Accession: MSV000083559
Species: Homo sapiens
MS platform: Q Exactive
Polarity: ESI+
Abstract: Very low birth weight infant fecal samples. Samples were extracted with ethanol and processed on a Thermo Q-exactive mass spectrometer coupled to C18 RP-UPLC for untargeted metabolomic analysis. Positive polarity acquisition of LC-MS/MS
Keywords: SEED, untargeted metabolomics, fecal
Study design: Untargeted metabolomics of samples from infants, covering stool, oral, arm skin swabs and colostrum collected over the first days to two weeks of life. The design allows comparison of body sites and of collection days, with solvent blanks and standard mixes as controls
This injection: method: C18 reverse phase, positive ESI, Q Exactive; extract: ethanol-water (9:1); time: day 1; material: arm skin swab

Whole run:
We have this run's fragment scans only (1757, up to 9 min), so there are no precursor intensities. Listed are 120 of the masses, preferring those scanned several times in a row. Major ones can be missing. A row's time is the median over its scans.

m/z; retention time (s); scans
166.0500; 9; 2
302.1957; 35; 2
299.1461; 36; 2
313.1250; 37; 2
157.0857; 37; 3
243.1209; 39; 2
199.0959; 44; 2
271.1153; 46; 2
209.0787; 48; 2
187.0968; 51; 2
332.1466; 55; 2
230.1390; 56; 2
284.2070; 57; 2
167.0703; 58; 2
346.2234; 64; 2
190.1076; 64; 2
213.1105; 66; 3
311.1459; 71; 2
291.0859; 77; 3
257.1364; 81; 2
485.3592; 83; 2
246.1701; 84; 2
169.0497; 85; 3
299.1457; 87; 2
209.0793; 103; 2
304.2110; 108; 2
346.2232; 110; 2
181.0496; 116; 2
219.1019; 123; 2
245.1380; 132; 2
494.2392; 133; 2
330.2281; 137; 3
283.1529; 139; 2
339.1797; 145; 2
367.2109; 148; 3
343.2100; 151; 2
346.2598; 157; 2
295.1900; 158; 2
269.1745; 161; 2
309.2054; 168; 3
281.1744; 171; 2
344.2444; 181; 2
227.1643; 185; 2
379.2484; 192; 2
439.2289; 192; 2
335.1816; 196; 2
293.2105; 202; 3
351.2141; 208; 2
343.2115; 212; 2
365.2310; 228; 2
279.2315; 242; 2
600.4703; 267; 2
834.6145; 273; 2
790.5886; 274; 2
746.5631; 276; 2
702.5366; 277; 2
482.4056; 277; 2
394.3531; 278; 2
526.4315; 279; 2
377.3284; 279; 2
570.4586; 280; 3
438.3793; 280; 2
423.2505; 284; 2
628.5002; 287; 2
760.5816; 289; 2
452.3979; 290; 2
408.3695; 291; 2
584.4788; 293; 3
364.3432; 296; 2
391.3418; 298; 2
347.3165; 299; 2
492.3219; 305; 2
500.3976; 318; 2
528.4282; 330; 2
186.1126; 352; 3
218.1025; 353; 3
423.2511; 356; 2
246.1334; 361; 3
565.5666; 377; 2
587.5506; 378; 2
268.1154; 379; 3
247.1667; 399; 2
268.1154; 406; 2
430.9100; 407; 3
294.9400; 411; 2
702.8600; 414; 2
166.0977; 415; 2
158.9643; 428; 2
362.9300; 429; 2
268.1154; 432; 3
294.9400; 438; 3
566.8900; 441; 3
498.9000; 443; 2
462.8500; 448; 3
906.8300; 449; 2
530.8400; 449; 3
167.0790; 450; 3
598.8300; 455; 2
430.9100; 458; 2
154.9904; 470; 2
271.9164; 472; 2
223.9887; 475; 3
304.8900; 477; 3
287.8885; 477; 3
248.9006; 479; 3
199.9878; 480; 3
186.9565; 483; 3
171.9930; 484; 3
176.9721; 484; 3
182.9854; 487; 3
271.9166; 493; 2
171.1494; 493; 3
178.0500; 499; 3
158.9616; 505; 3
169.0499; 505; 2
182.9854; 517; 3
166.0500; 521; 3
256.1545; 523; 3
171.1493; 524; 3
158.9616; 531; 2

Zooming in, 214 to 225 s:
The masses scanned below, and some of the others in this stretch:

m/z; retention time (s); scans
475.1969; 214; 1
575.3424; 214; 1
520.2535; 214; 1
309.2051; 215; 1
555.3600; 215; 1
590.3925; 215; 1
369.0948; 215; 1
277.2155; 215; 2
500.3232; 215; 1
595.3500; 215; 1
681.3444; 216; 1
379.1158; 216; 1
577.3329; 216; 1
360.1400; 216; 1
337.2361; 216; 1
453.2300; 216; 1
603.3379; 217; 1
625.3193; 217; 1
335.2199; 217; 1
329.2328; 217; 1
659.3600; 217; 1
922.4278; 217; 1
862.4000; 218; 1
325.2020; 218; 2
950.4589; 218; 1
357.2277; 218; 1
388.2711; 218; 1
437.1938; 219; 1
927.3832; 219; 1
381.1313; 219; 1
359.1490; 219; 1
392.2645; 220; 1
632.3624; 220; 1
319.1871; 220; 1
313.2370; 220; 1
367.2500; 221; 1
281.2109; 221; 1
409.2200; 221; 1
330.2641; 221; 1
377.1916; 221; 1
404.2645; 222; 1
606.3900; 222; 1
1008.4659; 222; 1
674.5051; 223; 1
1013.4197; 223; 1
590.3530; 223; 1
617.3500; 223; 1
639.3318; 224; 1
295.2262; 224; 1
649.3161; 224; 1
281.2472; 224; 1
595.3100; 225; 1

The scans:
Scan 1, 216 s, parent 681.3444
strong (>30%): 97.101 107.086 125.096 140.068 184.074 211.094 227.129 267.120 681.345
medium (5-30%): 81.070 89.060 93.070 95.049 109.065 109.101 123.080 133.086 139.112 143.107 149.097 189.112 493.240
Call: Fragments with one fitting formula: 139.112 C9H15O+, 109.101 C8H13+, 107.086 C8H11+, 97.101 C7H13+, 93.070 C7H9+, 89.060 C4H9O2+, 81.070 C6H9+. Formula: undetermined. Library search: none.

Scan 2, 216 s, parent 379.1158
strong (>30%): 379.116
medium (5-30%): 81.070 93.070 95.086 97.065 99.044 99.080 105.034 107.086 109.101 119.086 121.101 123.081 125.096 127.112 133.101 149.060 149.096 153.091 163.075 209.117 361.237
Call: C20H20NaO6+; most likely C20H20O6 as [M+Na]+. No structure assigned. A better scan would help confirm this. Confidence 0.70.
Fragment ions:
379.116 = C20H20NaO6+ precursor
209.117 = C12H17O3+
163.075 = C10H11O2+
153.091 = C9H13O2+
149.096 = C10H13O+
149.060 = C9H9O2+
133.101 = C10H13+
127.112 = C8H15O+
125.096 = C8H13O+
121.101 = C9H13+
119.086 = C9H11+
109.101 = C8H13+
107.086 = C8H11+
105.034 = C7H5O+
99.080 = C6H11O+
99.044 = C5H7O2+
97.065 = C6H9O+
95.086 = C7H11+
93.070 = C7H9+
81.070 = C6H9+
Candidates for C20H20O6 [M+Na]+, with the chance of each:
Pluviatilol, COc1cc(C2OCC3C(c4ccc5c(c4)OCO5)OCC23)ccc1O: 0.12
none of these: 0.88

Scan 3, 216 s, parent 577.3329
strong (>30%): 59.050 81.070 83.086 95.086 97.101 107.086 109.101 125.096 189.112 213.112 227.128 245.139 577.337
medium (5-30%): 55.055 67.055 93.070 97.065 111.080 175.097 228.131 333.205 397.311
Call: Best ion formula, uncertain: C30H50NaO9+. This ion alone may not settle the call. Confidence 0.62.
Fragment ions:
577.337 = C30H50NaO9+ precursor
397.311 = C27H41O2+
245.139 = C12H21O5+
227.128 = C12H19O4+
213.112 = C11H17O4+
189.112 = C9H17O4+
175.097 = C8H15O4+
125.096 = C8H13O+
111.080 = C7H11O+
109.101 = C8H13+
107.086 = C8H11+
97.101 = C7H13+
97.065 = C6H9O+
95.086 = C7H11+
93.070 = C7H9+
83.086 = C6H11+
81.070 = C6H9+
67.055 = C5H7+
59.050 = C3H7O+
55.055 = C4H7+

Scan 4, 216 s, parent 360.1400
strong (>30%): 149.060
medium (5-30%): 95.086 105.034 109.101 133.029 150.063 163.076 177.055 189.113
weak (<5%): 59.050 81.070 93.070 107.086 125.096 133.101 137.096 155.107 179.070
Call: Fragments with one fitting formula: 109.101 C8H13+, 95.086 C7H11+. Tentative formulas, best first: C14H22N3O8+ 0.30. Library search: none.

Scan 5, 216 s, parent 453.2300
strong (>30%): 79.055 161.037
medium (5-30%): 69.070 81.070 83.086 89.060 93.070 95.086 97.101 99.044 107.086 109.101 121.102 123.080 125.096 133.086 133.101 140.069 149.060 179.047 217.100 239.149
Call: Fragments with one fitting formula: 133.101 C10H13+, 121.102 C9H13+, 109.101 C8H13+, 107.086 C8H11+, 97.101 C7H13+, 95.086 C7H11+, 93.070 C7H9+, 89.060 C4H9O2+, 83.086 C6H11+, 81.070 C6H9+, 79.055 C6H7+, 69.070 C5H9+. Formula: undetermined. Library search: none.

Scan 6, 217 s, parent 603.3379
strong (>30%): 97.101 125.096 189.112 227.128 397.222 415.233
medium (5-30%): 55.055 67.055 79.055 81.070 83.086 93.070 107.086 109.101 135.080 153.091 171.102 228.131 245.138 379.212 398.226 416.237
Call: Best ion formula, uncertain: C30H51O12+.
Fragment ions:
415.233 = C21H35O8+
397.222 = C21H33O7+
379.212 = C21H31O6+
245.138 = C12H21O5+
227.128 = C12H19O4+
189.112 = C9H17O4+
171.102 = C9H15O3+
153.091 = C9H13O2+
135.080 = C9H11O+
125.096 = C8H13O+
109.101 = C8H13+
107.086 = C8H11+
97.101 = C7H13+
93.070 = C7H9+
83.086 = C6H11+
81.070 = C6H9+
79.055 = C6H7+
67.055 = C5H7+
55.055 = C4H7+

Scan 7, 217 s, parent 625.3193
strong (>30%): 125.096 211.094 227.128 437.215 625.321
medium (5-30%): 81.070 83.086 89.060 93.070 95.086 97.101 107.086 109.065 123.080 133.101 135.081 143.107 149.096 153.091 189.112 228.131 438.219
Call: Best ion formula, uncertain: C30H50NaO12+.
Fragment ions:
625.321 = C30H50NaO12+ precursor
227.128 = C12H19O4+
211.094 = C9H16NaO4+
189.112 = C9H17O4+
153.091 = C9H13O2+
149.096 = C10H13O+
143.107 = C8H15O2+
135.081 = C9H11O+
133.101 = C10H13+
125.096 = C8H13O+
109.065 = C7H9O+
107.086 = C8H11+
97.101 = C7H13+
95.086 = C7H11+
93.070 = C7H9+
89.060 = C4H9O2+
83.086 = C6H11+
81.070 = C6H9+

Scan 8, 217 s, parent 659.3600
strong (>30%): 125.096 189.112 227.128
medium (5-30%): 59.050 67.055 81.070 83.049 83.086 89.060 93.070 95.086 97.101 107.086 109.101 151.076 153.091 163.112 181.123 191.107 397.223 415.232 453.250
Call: Fragments with one fitting formula: 109.101 C8H13+, 107.086 C8H11+, 97.101 C7H13+, 95.086 C7H11+, 93.070 C7H9+, 89.060 C4H9O2+, 83.086 C6H11+, 81.070 C6H9+, 67.055 C5H7+, 59.050 C3H7O+. Tentative formulas, best first: C40H51O8+ 0.09. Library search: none.

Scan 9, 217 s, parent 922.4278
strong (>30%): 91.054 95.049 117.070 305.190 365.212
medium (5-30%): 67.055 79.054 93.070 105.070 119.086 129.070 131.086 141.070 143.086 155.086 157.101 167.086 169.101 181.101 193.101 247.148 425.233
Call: Fragments with one fitting formula: 169.101 C13H13+, 157.101 C12H13+, 155.086 C12H11+, 143.086 C11H11+, 141.070 C11H9+, 131.086 C10H11+, 129.070 C10H9+, 119.086 C9H11+, 117.070 C9H9+, 105.070 C8H9+, 93.070 C7H9+, 91.054 C7H7+, 79.054 C6H7+, 67.055 C5H7+. Formula: undetermined. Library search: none.

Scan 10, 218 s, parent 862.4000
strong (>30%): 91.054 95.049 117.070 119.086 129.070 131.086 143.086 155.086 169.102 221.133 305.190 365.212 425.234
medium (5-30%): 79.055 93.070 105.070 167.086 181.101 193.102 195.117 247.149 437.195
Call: Fragments with one fitting formula: 169.102 C13H13+, 155.086 C12H11+, 143.086 C11H11+, 131.086 C10H11+, 129.070 C10H9+, 119.086 C9H11+, 117.070 C9H9+, 105.070 C8H9+, 93.070 C7H9+, 91.054 C7H7+, 79.055 C6H7+. Formula: undetermined. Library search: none.

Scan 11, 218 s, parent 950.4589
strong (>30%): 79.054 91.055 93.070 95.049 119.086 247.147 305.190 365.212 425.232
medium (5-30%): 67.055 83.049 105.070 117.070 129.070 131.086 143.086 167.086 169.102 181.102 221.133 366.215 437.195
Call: Fragments with one fitting formula: 169.102 C13H13+, 143.086 C11H11+, 131.086 C10H11+, 129.070 C10H9+, 119.086 C9H11+, 117.070 C9H9+, 105.070 C8H9+, 93.070 C7H9+, 91.055 C7H7+, 79.054 C6H7+, 67.055 C5H7+. Formula: undetermined. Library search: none.

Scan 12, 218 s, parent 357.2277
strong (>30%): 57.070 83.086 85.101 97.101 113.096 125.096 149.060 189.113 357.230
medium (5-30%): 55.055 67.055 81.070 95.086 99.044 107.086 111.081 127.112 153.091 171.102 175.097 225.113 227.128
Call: Best ion formula, uncertain: C19H33O6+. This spectrum alone may not be enough to confirm it. Confidence 0.64.
Fragment ions:
357.230 = C19H33O6+ precursor
227.128 = C12H19O4+
225.113 = C12H17O4+
189.113 = C9H17O4+
175.097 = C8H15O4+
171.102 = C9H15O3+
153.091 = C9H13O2+
149.060 = C9H9O2+
127.112 = C8H15O+
125.096 = C8H13O+
113.096 = C7H13O+
111.081 = C7H11O+
107.086 = C8H11+
99.044 = C5H7O2+
97.101 = C7H13+
95.086 = C7H11+
85.101 = C6H13+
83.086 = C6H11+
81.070 = C6H9+
67.055 = C5H7+
57.070 = C4H9+
55.055 = C4H7+

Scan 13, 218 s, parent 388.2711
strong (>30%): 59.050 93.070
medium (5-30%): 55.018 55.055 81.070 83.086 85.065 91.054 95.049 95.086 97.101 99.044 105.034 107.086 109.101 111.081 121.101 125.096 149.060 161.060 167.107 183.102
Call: C20H38NO6+; most likely C20H34O6 as [M+NH4]+. No structure assigned. Confidence 0.87.
Fragment ions:
183.102 = C10H15O3+
167.107 = C10H15O2+
161.060 = C10H9O2+
149.060 = C9H9O2+
125.096 = C8H13O+
121.101 = C9H13+
111.081 = C7H11O+
109.101 = C8H13+
107.086 = C8H11+
105.034 = C7H5O+
99.044 = C5H7O2+
97.101 = C7H13+
95.086 = C7H11+
95.049 = C6H7O+
93.070 = C7H9+
91.054 = C7H7+
85.065 = C5H9O+
83.086 = C6H11+
81.070 = C6H9+
59.050 = C3H7O+
55.055 = C4H7+
55.018 = C3H3O+

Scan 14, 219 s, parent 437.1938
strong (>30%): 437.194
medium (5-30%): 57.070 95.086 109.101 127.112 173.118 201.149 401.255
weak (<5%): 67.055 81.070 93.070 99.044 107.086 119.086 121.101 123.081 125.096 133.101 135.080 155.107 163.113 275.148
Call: C21H34KO7+; most likely C21H34O7 as [M+K]+. No structure assigned. A better scan would help confirm this. Confidence 0.75.
Fragment ions:
437.194 = C21H34KO7+ precursor
275.148 = C13H23O6+
201.149 = C11H21O3+
173.118 = C9H17O3+
163.113 = C11H15O+
155.107 = C9H15O2+
135.080 = C9H11O+
133.101 = C10H13+
127.112 = C8H15O+
125.096 = C8H13O+
121.101 = C9H13+
119.086 = C9H11+
109.101 = C8H13+
107.086 = C8H11+
99.044 = C5H7O2+
95.086 = C7H11+
93.070 = C7H9+
81.070 = C6H9+
67.055 = C5H7+
57.070 = C4H9+

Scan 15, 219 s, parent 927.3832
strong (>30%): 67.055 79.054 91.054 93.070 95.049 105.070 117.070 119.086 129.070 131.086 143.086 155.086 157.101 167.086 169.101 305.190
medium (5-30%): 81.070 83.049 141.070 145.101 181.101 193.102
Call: Fragments with one fitting formula: 169.101 C13H13+, 157.101 C12H13+, 155.086 C12H11+, 145.101 C11H13+, 143.086 C11H11+, 141.070 C11H9+, 131.086 C10H11+, 129.070 C10H9+, 119.086 C9H11+, 117.070 C9H9+, 105.070 C8H9+, 93.070 C7H9+, 91.054 C7H7+, 81.070 C6H9+, 79.054 C6H7+, 67.055 C5H7+. Formula: undetermined. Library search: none.

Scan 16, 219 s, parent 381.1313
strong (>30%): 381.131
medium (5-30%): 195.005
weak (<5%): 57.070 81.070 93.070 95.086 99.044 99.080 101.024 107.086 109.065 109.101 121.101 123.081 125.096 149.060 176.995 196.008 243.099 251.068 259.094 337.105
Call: C20H22NaO6+; most likely C20H22O6 as [M+Na]+. No structure assigned. Confidence 0.74.
Fragment ions:
381.131 = C20H22NaO6+ precursor
337.105 = C18H18NaO5+
259.094 = C13H16NaO4+
251.068 = C14H12NaO3+
243.099 = C13H16NaO3+
149.060 = C9H9O2+
125.096 = C8H13O+
121.101 = C9H13+
109.101 = C8H13+
109.065 = C7H9O+
107.086 = C8H11+
101.024 = C4H5O3+
99.080 = C6H11O+
99.044 = C5H7O2+
95.086 = C7H11+
93.070 = C7H9+
81.070 = C6H9+
57.070 = C4H9+

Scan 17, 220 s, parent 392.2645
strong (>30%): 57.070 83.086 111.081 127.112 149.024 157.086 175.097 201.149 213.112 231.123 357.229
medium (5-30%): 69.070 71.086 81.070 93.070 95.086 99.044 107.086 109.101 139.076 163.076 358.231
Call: Best ion formula, uncertain: C19H38NO7+.
Fragment ions:
357.229 = C19H33O6+
231.123 = C11H19O5+
213.112 = C11H17O4+
201.149 = C11H21O3+
175.097 = C8H15O4+
163.076 = C10H11O2+
157.086 = C8H13O3+
149.024 = C8H5O3+
139.076 = C8H11O2+
127.112 = C8H15O+
111.081 = C7H11O+
109.101 = C8H13+
107.086 = C8H11+
99.044 = C5H7O2+
95.086 = C7H11+
93.070 = C7H9+
83.086 = C6H11+
81.070 = C6H9+
71.086 = C5H11+
69.070 = C5H9+
57.070 = C4H9+

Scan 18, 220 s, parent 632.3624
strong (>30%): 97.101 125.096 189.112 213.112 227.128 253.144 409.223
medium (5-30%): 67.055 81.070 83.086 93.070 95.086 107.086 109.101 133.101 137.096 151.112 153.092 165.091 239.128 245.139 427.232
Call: Fragments with one fitting formula: 133.101 C10H13+, 109.101 C8H13+, 107.086 C8H11+, 97.101 C7H13+, 95.086 C7H11+, 93.070 C7H9+, 83.086 C6H11+, 81.070 C6H9+, 67.055 C5H7+. Tentative formulas, best first: C31H54NO12+ 0.16. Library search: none.

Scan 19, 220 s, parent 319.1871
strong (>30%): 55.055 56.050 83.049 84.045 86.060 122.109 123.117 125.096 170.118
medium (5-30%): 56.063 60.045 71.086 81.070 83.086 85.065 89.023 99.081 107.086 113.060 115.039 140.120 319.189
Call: C17H28NaO4+; most likely C17H28O4 as [M+Na]+. No structure assigned. A better scan would help confirm this. Confidence 0.73.
Fragment ions:
319.189 = C17H28NaO4+ precursor
125.096 = C8H13O+
123.117 = C9H15+
115.039 = C5H7O3+
113.060 = C6H9O2+
107.086 = C8H11+
99.081 = C6H11O+
89.023 = C3H5O3+
85.065 = C5H9O+
83.086 = C6H11+
83.049 = C5H7O+
81.070 = C6H9+
71.086 = C5H11+
55.055 = C4H7+

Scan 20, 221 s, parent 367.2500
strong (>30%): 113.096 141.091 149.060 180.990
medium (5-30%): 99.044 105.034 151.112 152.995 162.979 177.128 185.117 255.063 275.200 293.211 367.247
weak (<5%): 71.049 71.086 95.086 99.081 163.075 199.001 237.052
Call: C21H35O5+; most likely C21H34O5 as [M+H]+. No structure assigned. A better scan would help confirm this. Confidence 0.76.
Fragment ions:
367.247 = C21H35O5+ precursor
293.211 = C18H29O3+
275.200 = C18H27O2+
185.117 = C10H17O3+
177.128 = C12H17O+
163.075 = C10H11O2+
151.112 = C10H15O+
149.060 = C9H9O2+
141.091 = C8H13O2+
113.096 = C7H13O+
105.034 = C7H5O+
99.081 = C6H11O+
99.044 = C5H7O2+
95.086 = C7H11+
71.086 = C5H11+
71.049 = C4H7O+

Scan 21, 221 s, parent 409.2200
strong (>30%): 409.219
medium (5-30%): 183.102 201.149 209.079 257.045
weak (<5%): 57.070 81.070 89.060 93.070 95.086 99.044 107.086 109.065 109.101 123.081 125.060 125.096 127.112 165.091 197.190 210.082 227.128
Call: Best ion formula, uncertain: C20H34NaO7+. Confidence 0.63.
Fragment ions:
409.219 = C20H34NaO7+ precursor
227.128 = C12H19O4+
209.079 = C9H14NaO4+
201.149 = C11H21O3+
197.190 = C13H25O+
183.102 = C10H15O3+
165.091 = C10H13O2+
127.112 = C8H15O+
125.096 = C8H13O+
125.060 = C7H9O2+
109.101 = C8H13+
109.065 = C7H9O+
107.086 = C8H11+
99.044 = C5H7O2+
95.086 = C7H11+
93.070 = C7H9+
89.060 = C4H9O2+
81.070 = C6H9+
57.070 = C4H9+

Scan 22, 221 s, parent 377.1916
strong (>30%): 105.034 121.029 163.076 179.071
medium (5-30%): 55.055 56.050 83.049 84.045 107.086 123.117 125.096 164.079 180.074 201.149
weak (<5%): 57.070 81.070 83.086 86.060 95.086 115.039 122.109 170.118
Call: Fragments with one fitting formula: 123.117 C9H15+, 107.086 C8H11+, 84.045 C4H6NO+, 56.050 C3H6N+, 55.055 C4H7+. Formula: undetermined. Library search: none.

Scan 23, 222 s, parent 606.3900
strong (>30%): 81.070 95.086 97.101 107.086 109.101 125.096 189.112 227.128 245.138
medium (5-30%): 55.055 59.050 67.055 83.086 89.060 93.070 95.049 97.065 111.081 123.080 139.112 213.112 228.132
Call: Fragments with one fitting formula: 109.101 C8H13+, 107.086 C8H11+, 97.101 C7H13+, 95.086 C7H11+, 93.070 C7H9+, 89.060 C4H9O2+, 83.086 C6H11+, 81.070 C6H9+, 67.055 C5H7+, 59.050 C3H7O+, 55.055 C4H7+. Formula: undetermined. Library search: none.

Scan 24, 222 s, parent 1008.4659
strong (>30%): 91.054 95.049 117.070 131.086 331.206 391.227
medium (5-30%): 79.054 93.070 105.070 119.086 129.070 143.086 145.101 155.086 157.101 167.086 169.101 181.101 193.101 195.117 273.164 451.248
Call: Fragments with one fitting formula: 169.101 C13H13+, 157.101 C12H13+, 155.086 C12H11+, 145.101 C11H13+, 143.086 C11H11+, 131.086 C10H11+, 129.070 C10H9+, 119.086 C9H11+, 117.070 C9H9+, 105.070 C8H9+, 93.070 C7H9+, 91.054 C7H7+, 79.054 C6H7+. Formula: undetermined. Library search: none.

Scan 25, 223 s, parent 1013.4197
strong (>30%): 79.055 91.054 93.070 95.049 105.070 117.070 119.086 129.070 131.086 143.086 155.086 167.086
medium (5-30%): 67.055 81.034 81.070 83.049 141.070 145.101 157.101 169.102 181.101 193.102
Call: Fragments with one fitting formula: 169.102 C13H13+, 157.101 C12H13+, 155.086 C12H11+, 145.101 C11H13+, 143.086 C11H11+, 141.070 C11H9+, 131.086 C10H11+, 129.070 C10H9+, 119.086 C9H11+, 117.070 C9H9+, 105.070 C8H9+, 93.070 C7H9+, 91.054 C7H7+, 81.070 C6H9+, 79.055 C6H7+, 67.055 C5H7+. Formula: undetermined. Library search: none.

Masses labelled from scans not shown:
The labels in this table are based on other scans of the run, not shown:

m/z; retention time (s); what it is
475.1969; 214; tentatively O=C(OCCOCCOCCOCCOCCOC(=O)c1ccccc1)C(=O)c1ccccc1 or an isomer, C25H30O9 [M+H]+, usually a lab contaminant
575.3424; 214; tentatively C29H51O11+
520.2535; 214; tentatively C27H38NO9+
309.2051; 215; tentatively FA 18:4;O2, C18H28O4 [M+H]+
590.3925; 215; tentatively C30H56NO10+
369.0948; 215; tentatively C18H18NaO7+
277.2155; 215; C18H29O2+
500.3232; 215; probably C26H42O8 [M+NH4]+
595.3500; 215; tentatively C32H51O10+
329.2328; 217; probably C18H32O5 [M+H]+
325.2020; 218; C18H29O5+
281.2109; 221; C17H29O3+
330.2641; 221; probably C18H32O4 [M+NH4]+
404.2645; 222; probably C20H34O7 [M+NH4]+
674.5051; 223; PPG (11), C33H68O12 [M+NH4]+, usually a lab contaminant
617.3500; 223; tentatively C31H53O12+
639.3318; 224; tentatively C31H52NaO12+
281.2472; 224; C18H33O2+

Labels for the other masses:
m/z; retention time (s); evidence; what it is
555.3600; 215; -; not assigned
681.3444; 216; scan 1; not assigned
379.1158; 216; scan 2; probably C20H20O6 [M+Na]+
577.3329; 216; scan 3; tentatively C30H50NaO9+
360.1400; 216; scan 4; not assigned
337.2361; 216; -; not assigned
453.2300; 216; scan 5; not assigned
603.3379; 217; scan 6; tentatively C30H51O12+
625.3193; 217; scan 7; tentatively C30H50NaO12+
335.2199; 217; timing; probably [M+Na]+ of the molecule that gives 330.2641 (C18H32O4)
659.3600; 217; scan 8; not assigned
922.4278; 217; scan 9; not assigned
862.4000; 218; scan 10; not assigned
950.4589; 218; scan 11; not assigned
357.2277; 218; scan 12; tentatively C19H33O6+
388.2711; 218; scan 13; probably C20H34O6 [M+NH4]+
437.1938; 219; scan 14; probably C21H34O7 [M+K]+
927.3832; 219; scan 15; not assigned
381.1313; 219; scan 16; probably C20H22O6 [M+Na]+
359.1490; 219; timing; probably [M+H]+ of the molecule that gives 381.1313 (C20H22O6)
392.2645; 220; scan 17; tentatively C19H38NO7+
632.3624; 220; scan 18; not assigned
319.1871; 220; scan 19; probably C17H28O4 [M+Na]+
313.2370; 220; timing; probably [M+H]+ of the molecule that gives 330.2641 (C18H32O4)
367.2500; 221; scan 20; probably C21H34O5 [M+H]+
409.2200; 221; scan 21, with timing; probably [M+Na]+ of the molecule that gives 404.2645 (C20H34O7)
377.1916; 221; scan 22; not assigned
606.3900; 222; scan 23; not assigned
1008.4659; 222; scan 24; not assigned
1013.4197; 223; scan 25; not assigned
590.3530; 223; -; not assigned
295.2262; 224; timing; probably [M+H-H2O]+ of the molecule that gives 330.2641 (C18H32O4)
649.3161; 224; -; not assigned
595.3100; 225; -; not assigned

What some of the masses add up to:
- At 219 s, 2 masses probably come from one molecule, C20H22O6: 381.1313 [M+Na]+ and 359.1490 [M+H]+.
- At 221 s, 4 masses probably come from one molecule, C18H32O4: 330.2641 [M+NH4]+, 313.2370 [M+H]+, 335.2199 [M+Na]+ and 295.2262 [M+H-H2O]+.
- At 222 s, 2 masses probably come from one molecule, C20H34O7: 404.2645 [M+NH4]+ and 409.2200 [M+Na]+.